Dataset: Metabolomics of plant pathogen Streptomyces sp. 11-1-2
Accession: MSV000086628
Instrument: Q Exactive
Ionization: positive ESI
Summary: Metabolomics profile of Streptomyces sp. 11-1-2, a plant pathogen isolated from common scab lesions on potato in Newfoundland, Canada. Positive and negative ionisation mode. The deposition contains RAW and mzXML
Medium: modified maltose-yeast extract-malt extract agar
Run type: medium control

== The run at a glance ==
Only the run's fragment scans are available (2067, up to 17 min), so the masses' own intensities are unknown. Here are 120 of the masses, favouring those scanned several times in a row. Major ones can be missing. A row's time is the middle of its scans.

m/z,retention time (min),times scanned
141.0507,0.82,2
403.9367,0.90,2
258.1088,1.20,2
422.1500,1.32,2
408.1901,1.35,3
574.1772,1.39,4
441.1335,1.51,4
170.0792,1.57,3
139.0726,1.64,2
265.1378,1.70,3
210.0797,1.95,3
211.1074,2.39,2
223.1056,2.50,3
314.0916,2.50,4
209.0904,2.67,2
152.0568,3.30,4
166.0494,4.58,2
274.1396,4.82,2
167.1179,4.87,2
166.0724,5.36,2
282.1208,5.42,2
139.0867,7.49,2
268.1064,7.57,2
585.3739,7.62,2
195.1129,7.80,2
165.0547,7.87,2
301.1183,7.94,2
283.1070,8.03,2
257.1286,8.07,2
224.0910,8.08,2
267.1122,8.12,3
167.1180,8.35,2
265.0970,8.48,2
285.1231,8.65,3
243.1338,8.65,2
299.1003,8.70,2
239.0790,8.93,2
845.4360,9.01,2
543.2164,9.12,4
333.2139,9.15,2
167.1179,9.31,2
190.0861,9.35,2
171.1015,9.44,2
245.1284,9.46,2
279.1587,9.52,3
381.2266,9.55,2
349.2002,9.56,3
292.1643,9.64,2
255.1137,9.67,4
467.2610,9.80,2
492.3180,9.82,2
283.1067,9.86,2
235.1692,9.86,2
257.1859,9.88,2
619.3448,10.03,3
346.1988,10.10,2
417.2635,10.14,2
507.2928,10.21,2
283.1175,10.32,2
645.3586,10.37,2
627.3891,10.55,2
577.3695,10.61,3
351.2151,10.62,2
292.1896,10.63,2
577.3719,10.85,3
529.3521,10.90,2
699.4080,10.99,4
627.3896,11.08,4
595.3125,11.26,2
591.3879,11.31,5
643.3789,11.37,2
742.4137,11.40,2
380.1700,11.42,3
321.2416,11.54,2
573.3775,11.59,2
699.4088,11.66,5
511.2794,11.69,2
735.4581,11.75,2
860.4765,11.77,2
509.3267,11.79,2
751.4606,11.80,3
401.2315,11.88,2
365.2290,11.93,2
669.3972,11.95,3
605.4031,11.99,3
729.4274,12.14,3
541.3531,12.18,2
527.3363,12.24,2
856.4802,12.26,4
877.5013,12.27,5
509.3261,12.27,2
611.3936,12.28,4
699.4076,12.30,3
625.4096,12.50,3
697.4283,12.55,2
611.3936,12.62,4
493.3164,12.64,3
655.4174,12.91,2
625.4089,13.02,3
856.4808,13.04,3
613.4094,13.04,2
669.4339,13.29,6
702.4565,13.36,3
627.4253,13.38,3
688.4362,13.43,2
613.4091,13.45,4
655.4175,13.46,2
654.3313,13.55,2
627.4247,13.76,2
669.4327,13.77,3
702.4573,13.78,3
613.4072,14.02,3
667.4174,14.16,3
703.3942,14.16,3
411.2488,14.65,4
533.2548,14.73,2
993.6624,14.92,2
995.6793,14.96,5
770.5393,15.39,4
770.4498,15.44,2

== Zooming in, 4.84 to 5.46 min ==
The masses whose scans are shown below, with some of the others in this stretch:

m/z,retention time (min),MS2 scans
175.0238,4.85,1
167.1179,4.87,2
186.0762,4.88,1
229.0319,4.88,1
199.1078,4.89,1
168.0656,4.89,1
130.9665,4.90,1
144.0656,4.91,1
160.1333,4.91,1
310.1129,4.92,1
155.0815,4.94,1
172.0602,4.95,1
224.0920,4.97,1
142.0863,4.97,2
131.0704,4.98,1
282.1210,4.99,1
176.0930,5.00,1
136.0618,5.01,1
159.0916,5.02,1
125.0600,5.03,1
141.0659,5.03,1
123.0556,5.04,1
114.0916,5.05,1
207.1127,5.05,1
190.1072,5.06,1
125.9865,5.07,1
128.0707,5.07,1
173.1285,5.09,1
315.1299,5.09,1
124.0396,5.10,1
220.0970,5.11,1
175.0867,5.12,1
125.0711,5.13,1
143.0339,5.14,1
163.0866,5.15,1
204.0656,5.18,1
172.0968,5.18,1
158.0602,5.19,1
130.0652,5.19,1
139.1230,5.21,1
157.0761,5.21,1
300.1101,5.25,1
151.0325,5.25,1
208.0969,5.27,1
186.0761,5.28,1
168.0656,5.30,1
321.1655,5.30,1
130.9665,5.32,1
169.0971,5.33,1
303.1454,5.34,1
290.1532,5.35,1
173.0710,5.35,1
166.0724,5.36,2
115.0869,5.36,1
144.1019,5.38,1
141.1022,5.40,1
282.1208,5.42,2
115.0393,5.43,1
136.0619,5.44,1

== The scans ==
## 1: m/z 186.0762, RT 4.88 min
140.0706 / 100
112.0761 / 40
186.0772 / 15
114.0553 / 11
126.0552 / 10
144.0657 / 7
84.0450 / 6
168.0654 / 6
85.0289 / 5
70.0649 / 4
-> The ion is C8H12NO4+.
Fragment ions:
  84.0450: C4H6NO+
  85.0289: C4H5O2+
  112.0761: C6H10NO+ (loss of C2H2O3)
  114.0553: C5H8NO2+ (loss of C3H4O2)
  126.0552: C6H8NO2+ (loss of C2H4O2)
  140.0706: C7H10NO2+ (loss of CH2O2)
  144.0657: C6H10NO3+ (loss of C2H2O)
  168.0654: C8H10NO3+ (loss of H2O)
  186.0772: C8H12NO4+ precursor

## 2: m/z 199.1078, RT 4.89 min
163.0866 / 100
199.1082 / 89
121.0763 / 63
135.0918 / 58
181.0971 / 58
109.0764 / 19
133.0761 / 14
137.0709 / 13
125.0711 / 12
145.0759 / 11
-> Likely formula C9H14N2O3 ([M+H]+, ion C9H15N2O3+). Class: Diazines.
Candidates for C9H14N2O3 [M+H]+, with the chance of each:
  2-Methyl-3-(2',3',4'-trihydroxybutyl)pyrazine, Cc1nccnc1CC(O)C(O)CO 26%
  4-(6-methylpyrazin-2-yl)butane-1,2,3-triol, Cc1cncc(CC(O)C(O)CO)n1 22%
  other 52%
Fragment ions:
  109.0764: C6H9N2+ (loss of C3H6O3)
  121.0763: C7H9N2+ (loss of C2H6O3)
  125.0711: C6H9N2O+ (loss of C3H6O2)
  133.0761: C8H9N2+
  135.0918: C8H11N2+ (loss of CH2O2 + H2O)
  137.0709: C7H9N2O+ (loss of C2H6O2)
  145.0759: C9H9N2+ (loss of 3 H2O)
  163.0866: C9H11N2O+ (loss of 2 H2O)
  181.0971: C9H13N2O2+ (loss of H2O)
  199.1082: C9H15N2O3+ precursor

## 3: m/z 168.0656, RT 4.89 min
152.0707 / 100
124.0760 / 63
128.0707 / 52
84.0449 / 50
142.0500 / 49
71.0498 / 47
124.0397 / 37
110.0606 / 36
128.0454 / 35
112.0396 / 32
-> The ion is C8H10NO3+.
Fragment ions:
  71.0498: C4H7O+ (loss of C4H3NO2)
  84.0449: C4H6NO+ (loss of C4H4O2)
  110.0606: C6H8NO+ (loss of C2H2O2)
  112.0396: C5H6NO2+ (loss of C3H4O)
  124.0397: C6H6NO2+ (loss of C2H4O)
  124.0760: C7H10NO+ (loss of CO2)
  142.0500: C6H8NO3+ (loss of C2H2)

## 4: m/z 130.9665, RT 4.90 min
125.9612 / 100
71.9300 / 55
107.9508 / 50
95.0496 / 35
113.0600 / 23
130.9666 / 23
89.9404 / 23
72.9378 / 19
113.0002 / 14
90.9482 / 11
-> Likely inorganic or metal-containing ion.

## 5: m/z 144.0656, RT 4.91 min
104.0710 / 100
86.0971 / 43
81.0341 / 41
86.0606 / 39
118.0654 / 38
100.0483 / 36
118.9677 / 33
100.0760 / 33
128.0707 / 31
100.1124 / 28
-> Best ion formula, uncertain: C6H10NO3+.
Fragment ions:
  81.0341: C5H5O+ (loss of CH5NO2)
  86.0606: C4H8NO+ (loss of C2H2O2)
  100.0760: C5H10NO+ (loss of CO2)

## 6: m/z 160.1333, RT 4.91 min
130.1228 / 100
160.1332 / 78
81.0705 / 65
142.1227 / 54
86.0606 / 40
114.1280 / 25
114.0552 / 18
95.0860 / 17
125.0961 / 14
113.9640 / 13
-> The ion is C8H18NO2+.
Fragment ions:
  81.0705: C6H9+
  86.0606: C4H8NO+ (loss of C4H10O)
  95.0860: C7H11+
  114.1280: C7H16N+ (loss of CH2O2)
  125.0961: C8H13O+ (loss of H2O + NH3)
  130.1228: C7H16NO+ (loss of CH2O)
  142.1227: C8H16NO+ (loss of H2O)
  160.1332: C8H18NO2+ precursor

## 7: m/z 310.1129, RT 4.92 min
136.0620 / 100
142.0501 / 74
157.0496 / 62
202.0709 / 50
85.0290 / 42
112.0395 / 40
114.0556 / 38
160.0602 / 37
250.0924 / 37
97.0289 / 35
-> Precursor loses C2H4O2 to 250.0924. Low-mass fragments fit 142.0501 C6H8NO3+, 136.0620 C5H6N5+, 114.0556 C5H8NO2+, 112.0395 C5H6NO2+, 97.0289 C5H5O2+, 85.0290 C4H5O2+. Possible markers: 136.0620 (protonated adenine). No confident formula. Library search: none.

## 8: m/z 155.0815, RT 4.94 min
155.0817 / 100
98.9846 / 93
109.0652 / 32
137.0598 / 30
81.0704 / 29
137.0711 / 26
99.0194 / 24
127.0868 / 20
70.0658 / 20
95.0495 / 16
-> Likely formula C7H10N2O2 ([M+H]+, ion C7H11N2O2+).
Fragment ions:
  70.0658: C4H8N+ (loss of C3H3NO2)
  81.0704: C6H9+ (loss of CH2N2O2)
  95.0495: C6H7O+ (loss of CH4N2O)
  99.0194: C3H3N2O2+ (loss of C4H8)
  127.0868: C6H11N2O+ (loss of CO)
  137.0711: C7H9N2O+ (loss of H2O)
  155.0817: C7H11N2O2+ precursor

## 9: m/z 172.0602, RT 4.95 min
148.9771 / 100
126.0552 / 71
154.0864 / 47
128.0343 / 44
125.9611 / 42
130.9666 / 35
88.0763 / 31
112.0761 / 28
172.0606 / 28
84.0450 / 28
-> The ion is C7H10NO4+.
Fragment ions:
  84.0450: C4H6NO+ (loss of C3H4O3)
  88.0763: C4H10NO+ (loss of C3O3)
  126.0552: C6H8NO2+ (loss of CH2O2)
  128.0343: C5H6NO3+ (loss of C2H4O)
  172.0606: C7H10NO4+ precursor

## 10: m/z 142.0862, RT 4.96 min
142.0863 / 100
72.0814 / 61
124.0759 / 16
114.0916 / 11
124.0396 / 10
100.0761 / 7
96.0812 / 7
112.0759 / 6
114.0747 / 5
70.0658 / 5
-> The ion is C7H12NO2+.
Fragment ions:
  70.0658: C4H8N+ (loss of C3H4O2)
  72.0814: C4H10N+ (loss of C3H2O2)
  96.0812: C6H10N+ (loss of CH2O2)
  100.0761: C5H10NO+ (loss of C2H2O)
  112.0759: C6H10NO+ (loss of CH2O)
  114.0916: C6H12NO+ (loss of CO)
  124.0759: C7H10NO+ (loss of H2O)
  142.0863: C7H12NO2+ precursor

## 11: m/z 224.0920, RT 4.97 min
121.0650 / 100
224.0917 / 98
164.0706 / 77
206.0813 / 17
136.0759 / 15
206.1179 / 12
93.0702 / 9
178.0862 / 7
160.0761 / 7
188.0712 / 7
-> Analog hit: 3-phenyllactic acid | O=C(O)C(O)Cc1ccccc1 | [M+H]+ | delta +57.0215 | +C2H3NO. Formula C11H13NO4, [M+H]+. Treat the relationship as a lead only.
Fragment ions:
  93.0702: C7H9+
  121.0650: C8H9O+
  136.0759: C8H10NO+ (loss of C3H4O3)
  160.0761: C10H10NO+ (loss of CH2O2 + H2O)
  164.0706: C9H10NO2+ (loss of C2H4O2)
  178.0862: C10H12NO2+ (loss of CH2O2)
  188.0712: C11H10NO2+ (loss of 2 H2O)
  206.0813: C11H12NO3+ (loss of H2O)
  224.0917: C11H14NO4+ precursor

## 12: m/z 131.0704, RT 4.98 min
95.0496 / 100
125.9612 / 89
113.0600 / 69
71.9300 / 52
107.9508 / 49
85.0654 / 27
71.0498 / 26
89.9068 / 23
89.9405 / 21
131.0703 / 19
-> Likely formula C6H10O3 ([M+H]+, ion C6H11O3+).

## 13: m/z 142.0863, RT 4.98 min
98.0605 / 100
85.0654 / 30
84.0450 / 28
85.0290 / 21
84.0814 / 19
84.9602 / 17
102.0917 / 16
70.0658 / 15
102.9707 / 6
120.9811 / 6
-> The ion is C7H12NO2+.
Fragment ions:
  70.0658: C4H8N+ (loss of C3H4O2)
  84.0450: C4H6NO+ (loss of C3H6O)
  84.0814: C5H10N+ (loss of C2H2O2)
  85.0290: C4H5O2+ (loss of C3H7N)
  85.0654: C5H9O+ (loss of C2H3NO)
  98.0605: C5H8NO+ (loss of C2H4O)

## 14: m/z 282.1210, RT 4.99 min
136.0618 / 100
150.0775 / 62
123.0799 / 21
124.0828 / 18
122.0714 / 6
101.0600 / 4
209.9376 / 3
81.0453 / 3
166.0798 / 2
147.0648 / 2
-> The ion is C11H16N5O4+.
Fragment ions:
  122.0714: C6H8N3+
  123.0799: C8H11O+
  136.0618: C5H6N5+
  150.0775: C6H8N5+

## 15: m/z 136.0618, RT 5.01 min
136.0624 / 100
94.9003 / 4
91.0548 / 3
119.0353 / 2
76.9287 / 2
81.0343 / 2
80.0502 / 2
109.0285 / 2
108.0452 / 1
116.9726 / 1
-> The ion is C5H6N5+.

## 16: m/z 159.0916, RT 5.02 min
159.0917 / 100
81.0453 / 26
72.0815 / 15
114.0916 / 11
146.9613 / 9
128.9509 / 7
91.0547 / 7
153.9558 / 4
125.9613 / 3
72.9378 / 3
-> Likely formula C10H10N2 ([M+H]+, ion C10H11N2+).

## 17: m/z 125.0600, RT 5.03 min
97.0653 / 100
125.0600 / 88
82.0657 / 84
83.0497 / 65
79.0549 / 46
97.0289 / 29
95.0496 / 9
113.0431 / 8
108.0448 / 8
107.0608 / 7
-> The ion is C7H9O2+.
Fragment ions:
  79.0549: C6H7+ (loss of CH2O2)
  83.0497: C5H7O+ (loss of C2H2O)
  95.0496: C6H7O+ (loss of CH2O)
  97.0289: C5H5O2+ (loss of C2H4)
  97.0653: C6H9O+ (loss of CO)
  125.0600: C7H9O2+ precursor

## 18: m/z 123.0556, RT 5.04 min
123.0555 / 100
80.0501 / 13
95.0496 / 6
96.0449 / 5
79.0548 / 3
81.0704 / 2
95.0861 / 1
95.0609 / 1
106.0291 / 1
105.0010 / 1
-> Tentatively Nicotinamide, NC(=O)c1cccnc1 or a related isomer (C6H6N2O, [M+H]+).
Candidates for C6H6N2O [M+H]+, with the chance of each:
  Nicotinamide, NC(=O)c1cccnc1 40%
  other 60%
Fragment ions:
  80.0501: C5H6N+ (loss of HNCO)
  95.0609: C5H7N2+ (loss of CO)
  96.0449: C5H6NO+ (loss of HCN)
  106.0291: C6H4NO+ (loss of NH3)
  123.0555: C6H7N2O+ precursor

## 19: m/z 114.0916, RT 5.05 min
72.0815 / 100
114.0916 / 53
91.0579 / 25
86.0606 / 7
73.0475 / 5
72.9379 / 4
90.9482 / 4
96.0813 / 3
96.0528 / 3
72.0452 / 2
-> Likely formula C6H11NO ([M+H]+, ion C6H12NO+).
Fragment ions:
  72.0815: C4H10N+ (loss of C2H2O)
  86.0606: C4H8NO+ (loss of C2H4)
  114.0916: C6H12NO+ precursor

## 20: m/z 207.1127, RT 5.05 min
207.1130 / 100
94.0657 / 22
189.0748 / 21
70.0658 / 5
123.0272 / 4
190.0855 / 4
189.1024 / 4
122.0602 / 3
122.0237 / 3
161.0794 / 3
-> The ion is C11H15N2O2+.
Fragment ions:
  70.0658: C4H8N+
  94.0657: C6H8N+
  122.0237: C6H4NO2+ (loss of C5H11N)
  122.0602: C7H8NO+ (loss of C4H7NO)
  189.1024: C11H13N2O+ (loss of H2O)
  207.1130: C11H15N2O2+ precursor

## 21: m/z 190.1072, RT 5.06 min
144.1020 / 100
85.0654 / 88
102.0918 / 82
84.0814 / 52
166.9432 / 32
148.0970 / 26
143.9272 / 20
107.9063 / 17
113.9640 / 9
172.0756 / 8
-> The ion is C8H16NO4+.
Fragment ions:
  84.0814: C5H10N+
  85.0654: C5H9O+
  102.0918: C5H12NO+ (loss of C3H4O3)
  144.1020: C7H14NO2+ (loss of CH2O2)
  148.0970: C6H14NO3+ (loss of C2H2O)

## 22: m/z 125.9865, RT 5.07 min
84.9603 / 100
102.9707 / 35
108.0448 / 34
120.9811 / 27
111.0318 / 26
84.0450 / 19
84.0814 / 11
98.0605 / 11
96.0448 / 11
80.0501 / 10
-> Reads as calcium adduct ion (CaC3H4NO2+).

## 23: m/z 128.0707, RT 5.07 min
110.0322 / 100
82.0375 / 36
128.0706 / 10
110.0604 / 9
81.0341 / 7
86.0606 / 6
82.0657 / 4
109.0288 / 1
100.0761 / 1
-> Best ion formula, uncertain: C6H10NO2+. May be an in-source fragment. Some main peaks are unassigned, so the spectrum may be mixed.

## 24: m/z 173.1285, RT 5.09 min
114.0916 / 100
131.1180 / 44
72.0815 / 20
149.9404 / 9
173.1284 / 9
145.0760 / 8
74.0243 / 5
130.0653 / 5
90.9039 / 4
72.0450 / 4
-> N-(4-acetamidobutyl)acetamide, C8H16N2O2, [M+H]+, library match (level 2). SMILES CC(=O)NCCCCNC(C)=O.
Fragment ions:
  72.0450: C3H6NO+
  72.0815: C4H10N+
  114.0916: C6H12NO+ (loss of C2H5NO)
  131.1180: C6H15N2O+ (loss of C2H2O)
  173.1284: C8H17N2O2+ precursor

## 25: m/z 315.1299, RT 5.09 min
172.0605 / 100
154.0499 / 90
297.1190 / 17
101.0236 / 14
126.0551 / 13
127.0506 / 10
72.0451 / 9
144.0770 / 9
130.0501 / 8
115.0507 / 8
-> Likely formula C12H18N4O6 ([M+H]+, ion C12H19N4O6+).
Fragment ions:
  72.0451: C3H6NO+
  101.0236: C4H5O3+
  115.0507: C4H7N2O2+
  126.0551: C6H8NO2+
  127.0506: C5H7N2O2+
  130.0501: C5H8NO3+
  144.0770: C5H10N3O2+
  154.0499: C7H8NO3+
  172.0605: C7H10NO4+
  297.1190: C12H17N4O5+ (loss of H2O)

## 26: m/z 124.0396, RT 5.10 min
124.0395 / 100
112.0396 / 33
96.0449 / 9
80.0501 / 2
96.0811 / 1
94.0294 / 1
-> Likely formula C6H5NO2 ([M+H]+, ion C6H6NO2+).
Fragment ions:
  80.0501: C5H6N+ (loss of CO2)
  96.0449: C5H6NO+ (loss of CO)
  124.0395: C6H6NO2+ precursor

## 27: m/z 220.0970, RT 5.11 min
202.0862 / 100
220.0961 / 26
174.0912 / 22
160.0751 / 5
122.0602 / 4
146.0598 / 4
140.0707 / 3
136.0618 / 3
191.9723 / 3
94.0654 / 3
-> The ion is C12H14NO3+.
Fragment ions:
  122.0602: C7H8NO+ (loss of C5H6O2)
  160.0751: C10H10NO+ (loss of C2H4O2)
  174.0912: C11H12NO+ (loss of CH2O2)
  202.0862: C12H12NO2+ (loss of H2O)
  220.0961: C12H14NO3+ precursor

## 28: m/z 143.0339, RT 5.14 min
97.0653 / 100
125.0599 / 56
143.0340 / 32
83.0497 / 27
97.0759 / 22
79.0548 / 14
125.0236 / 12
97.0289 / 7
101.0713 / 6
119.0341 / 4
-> Best ion formula, uncertain: C6H7O4+. Some main peaks are unassigned, so the spectrum may be mixed.

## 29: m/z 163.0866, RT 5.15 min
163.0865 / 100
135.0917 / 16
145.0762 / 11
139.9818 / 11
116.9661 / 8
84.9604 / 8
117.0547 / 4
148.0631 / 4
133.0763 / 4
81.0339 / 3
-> Likely formula C9H10N2O ([M+H]+, ion C9H11N2O+).
Fragment ions:
  81.0339: C5H5O+ (loss of C4H6N2)
  133.0763: C8H9N2+ (loss of CH2O)
  135.0917: C8H11N2+ (loss of CO)
  145.0762: C9H9N2+ (loss of H2O)
  148.0631: C8H8N2O+•
  163.0865: C9H11N2O+ precursor

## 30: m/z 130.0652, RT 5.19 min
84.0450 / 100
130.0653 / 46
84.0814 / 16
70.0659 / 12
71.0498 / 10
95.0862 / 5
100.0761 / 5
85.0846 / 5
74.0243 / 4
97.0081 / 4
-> The ion is C9H8N+. May be an in-source fragment. Some main peaks are unassigned, so the spectrum may be mixed.

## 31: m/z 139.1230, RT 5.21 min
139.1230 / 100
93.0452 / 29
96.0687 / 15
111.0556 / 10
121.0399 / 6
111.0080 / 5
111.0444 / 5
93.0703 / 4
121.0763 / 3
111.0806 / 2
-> Likely formula C8H14N2 ([M+H]+, ion C8H15N2+).

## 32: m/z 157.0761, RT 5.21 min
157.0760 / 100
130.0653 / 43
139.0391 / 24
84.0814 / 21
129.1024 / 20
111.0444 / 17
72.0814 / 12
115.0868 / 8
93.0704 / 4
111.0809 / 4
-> Likely formula C10H8N2 ([M+H]+, ion C10H9N2+).

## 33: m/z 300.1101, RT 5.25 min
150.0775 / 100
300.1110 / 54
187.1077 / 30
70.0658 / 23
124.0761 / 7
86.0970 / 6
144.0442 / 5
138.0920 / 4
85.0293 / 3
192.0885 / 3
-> Low-mass fragments fit 150.0775 C6H8N5+, 124.0761 C7H10NO+, 86.0970 C5H12N+, 70.0658 C4H8N+. Possible markers: 70.0658 (proline immonium). No confident formula. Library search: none.

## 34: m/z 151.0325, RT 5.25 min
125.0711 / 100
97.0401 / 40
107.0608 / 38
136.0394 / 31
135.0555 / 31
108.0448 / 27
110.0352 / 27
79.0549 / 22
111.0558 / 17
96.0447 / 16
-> No confident formula. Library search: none.

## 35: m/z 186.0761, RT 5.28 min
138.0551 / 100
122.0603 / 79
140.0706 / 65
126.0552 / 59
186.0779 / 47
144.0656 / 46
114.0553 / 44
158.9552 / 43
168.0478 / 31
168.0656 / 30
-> The ion is C8H12NO4+. This scan alone may not settle the call.
Fragment ions:
  114.0553: C5H8NO2+ (loss of C3H4O2)
  122.0603: C7H8NO+ (loss of CH2O2 + H2O)
  126.0552: C6H8NO2+ (loss of C2H4O2)
  138.0551: C7H8NO2+ (loss of CH4O2)
  140.0706: C7H10NO2+ (loss of CH2O2)
  144.0656: C6H10NO3+ (loss of C2H2O)
  168.0656: C8H10NO3+ (loss of H2O)
  186.0779: C8H12NO4+ precursor

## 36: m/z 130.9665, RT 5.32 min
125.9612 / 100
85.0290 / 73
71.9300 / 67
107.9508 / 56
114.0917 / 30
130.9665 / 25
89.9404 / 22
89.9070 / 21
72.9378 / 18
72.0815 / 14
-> Likely inorganic or metal-containing ion.

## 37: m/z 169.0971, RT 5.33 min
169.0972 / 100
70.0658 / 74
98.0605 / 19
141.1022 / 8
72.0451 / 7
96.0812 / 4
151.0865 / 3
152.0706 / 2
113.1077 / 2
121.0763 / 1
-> Likely Cyclo(-Ala-Pro), CC1N=C(O)C2CCCN2C1=O (C8H12N2O2, [M+H]+).
Candidates for C8H12N2O2 [M+H]+, with the chance of each:
  Cyclo(-Ala-Pro), CC1N=C(O)C2CCCN2C1=O 71%
  other 29%
Fragment ions:
  70.0658: C4H8N+ pyrrolinium (proline/pyrrolidine immonium)
  72.0451: C3H6NO+ (loss of C5H7NO)
  96.0812: C6H10N+ (loss of C2H3NO2)
  98.0605: C5H8NO+ (loss of C3H5NO)
  141.1022: C7H13N2O+ (loss of CO)
  169.0972: C8H13N2O2+ precursor

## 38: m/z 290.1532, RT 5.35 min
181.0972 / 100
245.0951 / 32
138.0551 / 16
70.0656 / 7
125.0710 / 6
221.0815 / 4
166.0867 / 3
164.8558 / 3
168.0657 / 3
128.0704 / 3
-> Best ion formula, uncertain: C12H24N3O3S+.
Fragment ions:
  70.0656: C4H8N+
  125.0710: C6H9N2O+
  138.0551: C7H8NO2+
  181.0972: C9H13N2O2+
  245.0951: C10H17N2O3S+ (loss of C2H7N)

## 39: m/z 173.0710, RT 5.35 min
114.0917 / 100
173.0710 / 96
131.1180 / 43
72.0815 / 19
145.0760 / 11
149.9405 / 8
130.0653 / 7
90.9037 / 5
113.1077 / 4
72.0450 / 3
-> Best ion formula, uncertain: C10H9N2O+. This spectrum alone may not be enough to confirm it. Some main peaks are unassigned, so the spectrum may be mixed.

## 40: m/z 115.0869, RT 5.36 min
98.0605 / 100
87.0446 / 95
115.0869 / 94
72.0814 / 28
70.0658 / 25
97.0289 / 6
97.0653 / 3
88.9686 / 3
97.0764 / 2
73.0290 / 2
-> Likely formula C5H10N2O ([M+H]+, ion C5H11N2O+).
Candidates for C5H10N2O [M+H]+, with the chance of each:
  1,3-diazepan-2-one, O=C1NCCCCN1 16%
  pyrrolidine-1-carboxamide, NC(=O)N1CCCC1 8%
  other 76%
Fragment ions:
  70.0658: C4H8N+ (loss of CH3NO)
  72.0814: C4H10N+ (loss of HNCO)
  98.0605: C5H8NO+ (loss of NH3)
  115.0869: C5H11N2O+ precursor

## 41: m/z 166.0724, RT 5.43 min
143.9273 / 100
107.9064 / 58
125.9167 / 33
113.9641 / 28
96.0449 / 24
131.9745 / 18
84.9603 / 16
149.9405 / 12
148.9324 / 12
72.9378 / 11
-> Best ion formula, uncertain: C6H8N5O+. This spectrum alone may not be enough to confirm it. Some main peaks are unassigned, so the spectrum may be mixed.

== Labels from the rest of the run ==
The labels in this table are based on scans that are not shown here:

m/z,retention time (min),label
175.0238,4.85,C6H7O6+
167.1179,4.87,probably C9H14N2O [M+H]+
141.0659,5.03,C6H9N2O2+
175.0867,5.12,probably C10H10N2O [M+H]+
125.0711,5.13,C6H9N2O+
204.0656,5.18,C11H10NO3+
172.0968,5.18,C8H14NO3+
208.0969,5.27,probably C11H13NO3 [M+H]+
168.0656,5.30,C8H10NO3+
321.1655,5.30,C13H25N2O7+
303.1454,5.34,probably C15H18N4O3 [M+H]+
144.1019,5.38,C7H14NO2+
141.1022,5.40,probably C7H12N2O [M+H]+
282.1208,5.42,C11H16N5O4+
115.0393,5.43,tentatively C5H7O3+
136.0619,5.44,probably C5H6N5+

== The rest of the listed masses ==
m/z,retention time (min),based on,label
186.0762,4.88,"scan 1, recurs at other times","C8H12NO4+ (perhaps background, or a peak's tail)"
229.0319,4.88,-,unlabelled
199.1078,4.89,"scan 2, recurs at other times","probably C9H14N2O3 [M+H]+ (perhaps background, or a peak's tail)"
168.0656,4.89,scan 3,C8H10NO3+
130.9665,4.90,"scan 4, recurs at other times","probably an inorganic or metal-containing ion (perhaps background, or a peak's tail)"
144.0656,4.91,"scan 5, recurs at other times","tentatively C6H10NO3+ (perhaps background, or a peak's tail)"
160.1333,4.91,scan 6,C8H18NO2+
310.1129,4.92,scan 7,unlabelled
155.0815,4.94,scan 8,probably C7H10N2O2 [M+H]+
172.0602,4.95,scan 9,C7H10NO4+
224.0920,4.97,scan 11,probably C11H13NO4 [M+H]+
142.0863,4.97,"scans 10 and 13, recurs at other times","C7H12NO2+ (perhaps background, or a peak's tail)"
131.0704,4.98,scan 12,probably C6H10O3 [M+H]+
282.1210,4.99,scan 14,C11H16N5O4+
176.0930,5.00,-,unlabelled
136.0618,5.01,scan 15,probably C5H6N5+
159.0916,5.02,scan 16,probably C10H10N2 [M+H]+
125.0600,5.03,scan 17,C7H9O2+
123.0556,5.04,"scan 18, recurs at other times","tentatively Nicotinamide or an isomer, C6H6N2O [M+H]+ (perhaps background, or a peak's tail)"
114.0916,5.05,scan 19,probably C6H11NO [M+H]+
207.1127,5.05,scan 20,C11H15N2O2+
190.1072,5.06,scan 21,C8H16NO4+
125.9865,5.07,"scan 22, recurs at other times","probably a calcium adduct ion (perhaps background, or a peak's tail)"
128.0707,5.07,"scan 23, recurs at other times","tentatively C6H10NO2+ (the spectrum may be mixed) (perhaps background, or a peak's tail)"
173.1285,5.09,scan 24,"putatively N-(4-acetamidobutyl)acetamide, C8H16N2O2 [M+H]+"
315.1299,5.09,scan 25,probably C12H18N4O6 [M+H]+
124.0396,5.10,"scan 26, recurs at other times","probably C6H5NO2 [M+H]+ (perhaps background, or a peak's tail)"
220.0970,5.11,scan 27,C12H14NO3+
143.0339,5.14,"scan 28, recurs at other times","tentatively C6H7O4+ (the spectrum may be mixed) (perhaps background, or a peak's tail)"
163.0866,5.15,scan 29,probably C9H10N2O [M+H]+
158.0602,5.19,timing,probably [M+H-NH3]+ of the molecule that gives 175.0867 (C10H10N2O)
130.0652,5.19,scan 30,probably C9H8N+ (the spectrum may be mixed)
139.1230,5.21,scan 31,probably C8H14N2 [M+H]+
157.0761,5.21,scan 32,probably C10H8N2 [M+H]+
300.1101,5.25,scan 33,unlabelled
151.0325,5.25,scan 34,unlabelled
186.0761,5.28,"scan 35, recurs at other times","probably C8H12NO4+ (perhaps background, or a peak's tail)"
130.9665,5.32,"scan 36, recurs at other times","probably an inorganic or metal-containing ion (perhaps background, or a peak's tail)"
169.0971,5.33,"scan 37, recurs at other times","likely Cyclo(-Ala-Pro), C8H12N2O2 [M+H]+ (perhaps background, or a peak's tail)"
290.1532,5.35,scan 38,tentatively C12H24N3O3S+
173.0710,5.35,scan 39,tentatively C10H9N2O+ (the spectrum may be mixed)
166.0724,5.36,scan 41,tentatively C6H8N5O+ (the spectrum may be mixed)
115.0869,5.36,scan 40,probably C5H10N2O [M+H]+

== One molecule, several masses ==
- At 5.12 min, 2 masses probably come from one molecule, C10H10N2O: 175.0867 [M+H]+ and 158.0602 [M+H-NH3]+.